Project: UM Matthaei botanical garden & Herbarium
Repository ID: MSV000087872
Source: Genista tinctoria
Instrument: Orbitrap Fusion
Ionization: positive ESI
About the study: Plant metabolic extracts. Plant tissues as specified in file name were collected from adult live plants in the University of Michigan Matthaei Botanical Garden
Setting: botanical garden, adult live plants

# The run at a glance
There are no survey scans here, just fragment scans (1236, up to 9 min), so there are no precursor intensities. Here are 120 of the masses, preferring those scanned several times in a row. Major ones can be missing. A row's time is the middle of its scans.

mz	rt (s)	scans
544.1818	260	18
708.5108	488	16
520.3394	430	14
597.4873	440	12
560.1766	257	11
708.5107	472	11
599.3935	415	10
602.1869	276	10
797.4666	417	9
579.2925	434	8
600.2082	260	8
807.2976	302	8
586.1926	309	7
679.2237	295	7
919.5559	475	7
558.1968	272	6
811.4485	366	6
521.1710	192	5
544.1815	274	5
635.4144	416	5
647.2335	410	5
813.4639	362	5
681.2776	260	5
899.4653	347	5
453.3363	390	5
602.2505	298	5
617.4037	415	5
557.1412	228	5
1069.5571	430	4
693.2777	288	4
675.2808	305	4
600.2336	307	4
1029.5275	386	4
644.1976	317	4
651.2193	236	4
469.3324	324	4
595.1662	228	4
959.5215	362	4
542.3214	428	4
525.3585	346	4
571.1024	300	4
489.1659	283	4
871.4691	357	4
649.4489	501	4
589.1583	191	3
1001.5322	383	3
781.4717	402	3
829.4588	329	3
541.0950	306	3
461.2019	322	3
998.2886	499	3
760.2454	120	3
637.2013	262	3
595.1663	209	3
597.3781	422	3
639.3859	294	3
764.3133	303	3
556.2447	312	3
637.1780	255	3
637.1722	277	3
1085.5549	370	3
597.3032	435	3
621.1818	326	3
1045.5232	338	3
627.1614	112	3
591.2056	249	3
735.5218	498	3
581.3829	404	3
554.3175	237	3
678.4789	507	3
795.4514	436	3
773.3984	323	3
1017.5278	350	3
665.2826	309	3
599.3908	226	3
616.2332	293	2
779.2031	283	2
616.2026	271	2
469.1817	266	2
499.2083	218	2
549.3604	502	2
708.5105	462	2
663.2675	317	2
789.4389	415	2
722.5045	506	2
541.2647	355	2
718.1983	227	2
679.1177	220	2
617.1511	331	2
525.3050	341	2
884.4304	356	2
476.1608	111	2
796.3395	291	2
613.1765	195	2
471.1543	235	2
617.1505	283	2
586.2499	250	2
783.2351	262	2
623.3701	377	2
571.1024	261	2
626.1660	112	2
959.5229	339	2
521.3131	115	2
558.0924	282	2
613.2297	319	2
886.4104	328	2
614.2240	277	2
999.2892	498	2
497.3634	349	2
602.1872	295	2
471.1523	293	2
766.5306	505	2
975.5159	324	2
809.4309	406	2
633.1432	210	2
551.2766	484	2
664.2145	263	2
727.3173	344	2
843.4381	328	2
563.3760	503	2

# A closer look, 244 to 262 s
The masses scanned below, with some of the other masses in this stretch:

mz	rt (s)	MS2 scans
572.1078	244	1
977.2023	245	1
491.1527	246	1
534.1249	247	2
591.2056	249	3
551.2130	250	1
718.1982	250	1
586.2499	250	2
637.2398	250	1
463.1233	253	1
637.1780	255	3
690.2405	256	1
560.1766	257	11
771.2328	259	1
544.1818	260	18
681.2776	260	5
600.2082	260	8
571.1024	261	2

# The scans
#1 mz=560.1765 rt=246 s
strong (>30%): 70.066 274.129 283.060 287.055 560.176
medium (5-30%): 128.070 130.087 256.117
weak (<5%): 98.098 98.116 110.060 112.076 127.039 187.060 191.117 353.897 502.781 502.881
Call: Likely formula C27H29NO12 ([M+H]+, ion C27H30NO12+). Confidence 0.83. Likely class: Flavonoids. This scan alone may not settle the call.
Peak formulas, by exact mass:
- 70.066 C4H8N+
- 112.076 C6H10NO+
- 127.039 C6H7O3+
- 128.070 C6H10NO2+
- 130.087 C6H12NO2+
- 187.060 C8H11O5+
- 256.117 C12H18NO5+
- 274.129 C12H20NO6+
- 283.060 C16H11O5+
- 287.055 C15H11O6+
- 560.176 precursor

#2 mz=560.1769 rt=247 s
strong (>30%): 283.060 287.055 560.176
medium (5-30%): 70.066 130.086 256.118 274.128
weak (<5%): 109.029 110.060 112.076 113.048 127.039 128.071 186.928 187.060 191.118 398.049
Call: Composition C27H30NO12+; not identified further. Confidence 0.92. Likely class: Flavonoids. This scan alone may not settle the call.
Peak formulas, by exact mass:
- 70.066 C4H8N+
- 130.086 C6H12NO2+
- 256.118 C12H18NO5+
- 274.128 C12H20NO6+
- 283.060 C16H11O5+
- 287.055 C15H11O6+
- 560.176 precursor

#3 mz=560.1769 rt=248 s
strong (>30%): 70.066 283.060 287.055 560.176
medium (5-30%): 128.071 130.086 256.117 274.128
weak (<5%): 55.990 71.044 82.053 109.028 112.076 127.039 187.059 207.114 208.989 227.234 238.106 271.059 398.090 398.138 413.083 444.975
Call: Composition C27H30NO12+; not identified further. Confidence 0.95. Likely class: Flavonoids. This scan alone may not settle the call.
Peak formulas, by exact mass:
- 70.066 C4H8N+
- 128.071 C6H10NO2+
- 130.086 C6H12NO2+
- 256.117 C12H18NO5+
- 274.128 C12H20NO6+
- 283.060 C16H11O5+
- 287.055 C15H11O6+
- 560.176 precursor

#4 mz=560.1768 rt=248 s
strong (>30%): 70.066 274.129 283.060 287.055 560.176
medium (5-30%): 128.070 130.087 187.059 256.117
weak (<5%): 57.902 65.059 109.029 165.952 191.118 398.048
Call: Likely formula C27H29NO12 ([M+H]+, ion C27H30NO12+). Confidence 0.86. Likely class: Flavonoids. This scan alone may not settle the call.
Peak formulas, by exact mass:
- 70.066 C4H8N+
- 109.029 C6H5O2+
- 128.070 C6H10NO2+
- 130.087 C6H12NO2+
- 256.117 C12H18NO5+
- 274.129 C12H20NO6+
- 283.060 C16H11O5+
- 287.055 C15H11O6+
- 560.176 precursor

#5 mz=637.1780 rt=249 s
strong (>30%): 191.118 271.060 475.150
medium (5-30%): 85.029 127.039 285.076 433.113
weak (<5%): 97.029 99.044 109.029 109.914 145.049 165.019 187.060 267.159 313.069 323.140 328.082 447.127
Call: Likely formula C29H32O16 ([M+H]+, ion C29H33O16+). Confidence 0.89.
Peak formulas, by exact mass:
- 85.029 C4H5O2+
- 127.039 C6H7O3+
- 271.060 C15H11O5+
- 285.076 C16H13O5+
- 433.113 C21H21O10+

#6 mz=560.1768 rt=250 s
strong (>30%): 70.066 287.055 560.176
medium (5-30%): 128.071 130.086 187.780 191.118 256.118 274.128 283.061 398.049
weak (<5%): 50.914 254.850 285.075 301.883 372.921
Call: Likely formula C27H29NO12 ([M+H]+, ion C27H30NO12+). Confidence 0.86. Likely class: Flavonoids. This scan alone may not settle the call.
Peak formulas, by exact mass:
- 70.066 C4H8N+
- 128.071 C6H10NO2+
- 130.086 C6H12NO2+
- 256.118 C12H18NO5+
- 274.128 C12H20NO6+
- 283.061 C16H11O5+
- 285.075 C16H13O5+
- 287.055 C15H11O6+
- 398.049 C16H14O12+•
- 560.176 precursor

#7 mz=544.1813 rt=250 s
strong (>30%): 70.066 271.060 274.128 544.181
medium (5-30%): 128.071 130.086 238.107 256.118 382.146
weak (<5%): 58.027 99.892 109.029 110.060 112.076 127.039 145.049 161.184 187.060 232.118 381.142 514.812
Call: Likely formula C27H29NO11 ([M+H]+, ion C27H30NO11+). Confidence 0.96.
Peak formulas, by exact mass:
- 70.066 C4H8N+
- 109.029 C6H5O2+
- 110.060 C6H8NO+
- 112.076 C6H10NO+
- 127.039 C6H7O3+
- 128.071 C6H10NO2+
- 130.086 C6H12NO2+
- 187.060 C8H11O5+
- 232.118 C10H18NO5+
- 238.107 C12H16NO4+
- 256.118 C12H18NO5+
- 271.060 C15H11O5+
- 274.128 C12H20NO6+
- 544.181 precursor

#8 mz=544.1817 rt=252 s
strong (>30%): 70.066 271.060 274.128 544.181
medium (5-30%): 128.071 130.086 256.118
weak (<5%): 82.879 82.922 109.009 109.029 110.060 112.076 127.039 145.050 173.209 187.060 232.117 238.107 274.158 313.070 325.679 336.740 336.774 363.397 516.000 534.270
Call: Composition C27H30NO11+; not identified further. Confidence 0.97.
Peak formulas, by exact mass:
- 70.066 C4H8N+
- 109.029 C6H5O2+
- 127.039 C6H7O3+
- 128.071 C6H10NO2+
- 130.086 C6H12NO2+
- 187.060 C8H11O5+
- 238.107 C12H16NO4+
- 256.118 C12H18NO5+
- 271.060 C15H11O5+
- 274.128 C12H20NO6+
- 544.181 precursor

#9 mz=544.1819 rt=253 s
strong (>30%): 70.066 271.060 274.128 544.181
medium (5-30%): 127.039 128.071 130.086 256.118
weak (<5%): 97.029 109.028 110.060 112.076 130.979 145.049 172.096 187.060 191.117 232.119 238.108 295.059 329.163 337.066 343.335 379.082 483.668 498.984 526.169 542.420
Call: Composition C27H30NO11+; not identified further. Confidence 0.97.
Peak formulas, by exact mass:
- 70.066 C4H8N+
- 109.028 C6H5O2+
- 112.076 C6H10NO+
- 127.039 C6H7O3+
- 128.071 C6H10NO2+
- 130.086 C6H12NO2+
- 145.049 C6H9O4+
- 187.060 C8H11O5+
- 238.108 C12H16NO4+
- 256.118 C12H18NO5+
- 271.060 C15H11O5+
- 274.128 C12H20NO6+
- 544.181 precursor

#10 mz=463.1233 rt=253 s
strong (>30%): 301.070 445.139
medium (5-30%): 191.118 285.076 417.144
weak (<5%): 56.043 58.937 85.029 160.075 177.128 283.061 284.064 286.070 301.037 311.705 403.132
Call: Best ion formula, uncertain: C22H23O11+. Some main peaks are unassigned, so the spectrum may be mixed.

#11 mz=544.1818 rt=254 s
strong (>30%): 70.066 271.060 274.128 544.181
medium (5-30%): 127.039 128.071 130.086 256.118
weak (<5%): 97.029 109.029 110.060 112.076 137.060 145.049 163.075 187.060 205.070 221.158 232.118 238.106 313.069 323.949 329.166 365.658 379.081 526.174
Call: Composition C27H30NO11+; not identified further. Confidence 0.97.
Peak formulas, by exact mass:
- 70.066 C4H8N+
- 109.029 C6H5O2+
- 110.060 C6H8NO+
- 112.076 C6H10NO+
- 127.039 C6H7O3+
- 128.071 C6H10NO2+
- 130.086 C6H12NO2+
- 187.060 C8H11O5+
- 256.118 C12H18NO5+
- 271.060 C15H11O5+
- 274.128 C12H20NO6+
- 544.181 precursor

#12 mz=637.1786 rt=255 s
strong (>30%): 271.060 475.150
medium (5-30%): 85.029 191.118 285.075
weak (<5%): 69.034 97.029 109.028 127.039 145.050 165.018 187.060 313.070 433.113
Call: Likely formula C29H32O16 ([M+H]+, ion C29H33O16+). Confidence 0.89.
Peak formulas, by exact mass:
- 85.029 C4H5O2+
- 271.060 C15H11O5+
- 285.075 C16H13O5+

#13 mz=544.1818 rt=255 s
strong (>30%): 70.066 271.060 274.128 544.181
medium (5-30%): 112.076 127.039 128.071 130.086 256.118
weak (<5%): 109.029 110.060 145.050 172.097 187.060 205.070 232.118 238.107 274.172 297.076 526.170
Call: Composition C27H30NO11+; not identified further. Confidence 0.97.
Peak formulas, by exact mass:
- 70.066 C4H8N+
- 109.029 C6H5O2+
- 110.060 C6H8NO+
- 112.076 C6H10NO+
- 127.039 C6H7O3+
- 128.071 C6H10NO2+
- 130.086 C6H12NO2+
- 187.060 C8H11O5+
- 238.107 C12H16NO4+
- 256.118 C12H18NO5+
- 271.060 C15H11O5+
- 274.128 C12H20NO6+
- 544.181 precursor

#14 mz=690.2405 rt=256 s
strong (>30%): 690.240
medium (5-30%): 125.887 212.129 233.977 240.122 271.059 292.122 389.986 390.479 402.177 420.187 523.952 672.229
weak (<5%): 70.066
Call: Best ion formula, uncertain: C33H40NO15+. Confidence 0.68.
Peak formulas, by exact mass:
- 70.066 C4H8N+
- 212.129 C11H18NO3+
- 240.122 C12H18NO4+
- 271.059 C15H11O5+
- 402.177 C18H28NO9+
- 420.187 C18H30NO10+
- 672.229 C33H38NO14+ (H2O lost)
- 690.240 precursor

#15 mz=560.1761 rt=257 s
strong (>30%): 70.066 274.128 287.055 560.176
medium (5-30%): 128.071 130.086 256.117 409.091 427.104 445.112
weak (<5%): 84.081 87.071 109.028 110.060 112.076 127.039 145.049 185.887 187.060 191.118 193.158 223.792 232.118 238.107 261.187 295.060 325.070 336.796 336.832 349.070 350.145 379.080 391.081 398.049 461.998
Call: Likely formula C27H29NO12 ([M+H]+, ion C27H30NO12+). Confidence 0.85. Likely class: Flavonoids. This scan alone may not settle the call.
Peak formulas, by exact mass:
- 70.066 C4H8N+
- 127.039 C6H7O3+
- 128.071 C6H10NO2+
- 130.086 C6H12NO2+
- 256.117 C12H18NO5+
- 274.128 C12H20NO6+
- 287.055 C15H11O6+
- 295.060 C17H11O5+
- 409.091 C22H17O8+
- 427.104 C22H19O9+
- 445.112 C22H21O10+
- 560.176 precursor

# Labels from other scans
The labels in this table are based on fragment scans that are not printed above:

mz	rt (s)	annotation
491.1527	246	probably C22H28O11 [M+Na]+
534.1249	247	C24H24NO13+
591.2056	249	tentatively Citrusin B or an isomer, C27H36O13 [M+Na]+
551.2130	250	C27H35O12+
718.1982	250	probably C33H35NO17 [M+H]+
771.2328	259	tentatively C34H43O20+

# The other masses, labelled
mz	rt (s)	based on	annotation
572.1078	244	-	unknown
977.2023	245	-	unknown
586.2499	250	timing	probably [M+NH4]+ of the molecule that gives 591.2056 (tentatively Citrusin B or an isomer)
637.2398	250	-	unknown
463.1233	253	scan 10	tentatively C22H23O11+ (the spectrum may be mixed)
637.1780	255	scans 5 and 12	probably C29H32O16 [M+H]+
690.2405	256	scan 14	tentatively C33H40NO15+
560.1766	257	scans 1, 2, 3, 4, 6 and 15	probably C27H29NO12 [M+H]+
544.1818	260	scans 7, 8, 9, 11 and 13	probably C27H29NO11 [M+H]+
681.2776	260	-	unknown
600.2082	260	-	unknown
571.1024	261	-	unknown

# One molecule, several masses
- At 249 s, 2 masses probably come from one molecule, tentatively Citrusin B or an isomer (C27H36O13): 591.2056 [M+Na]+ and 586.2499 [M+NH4]+.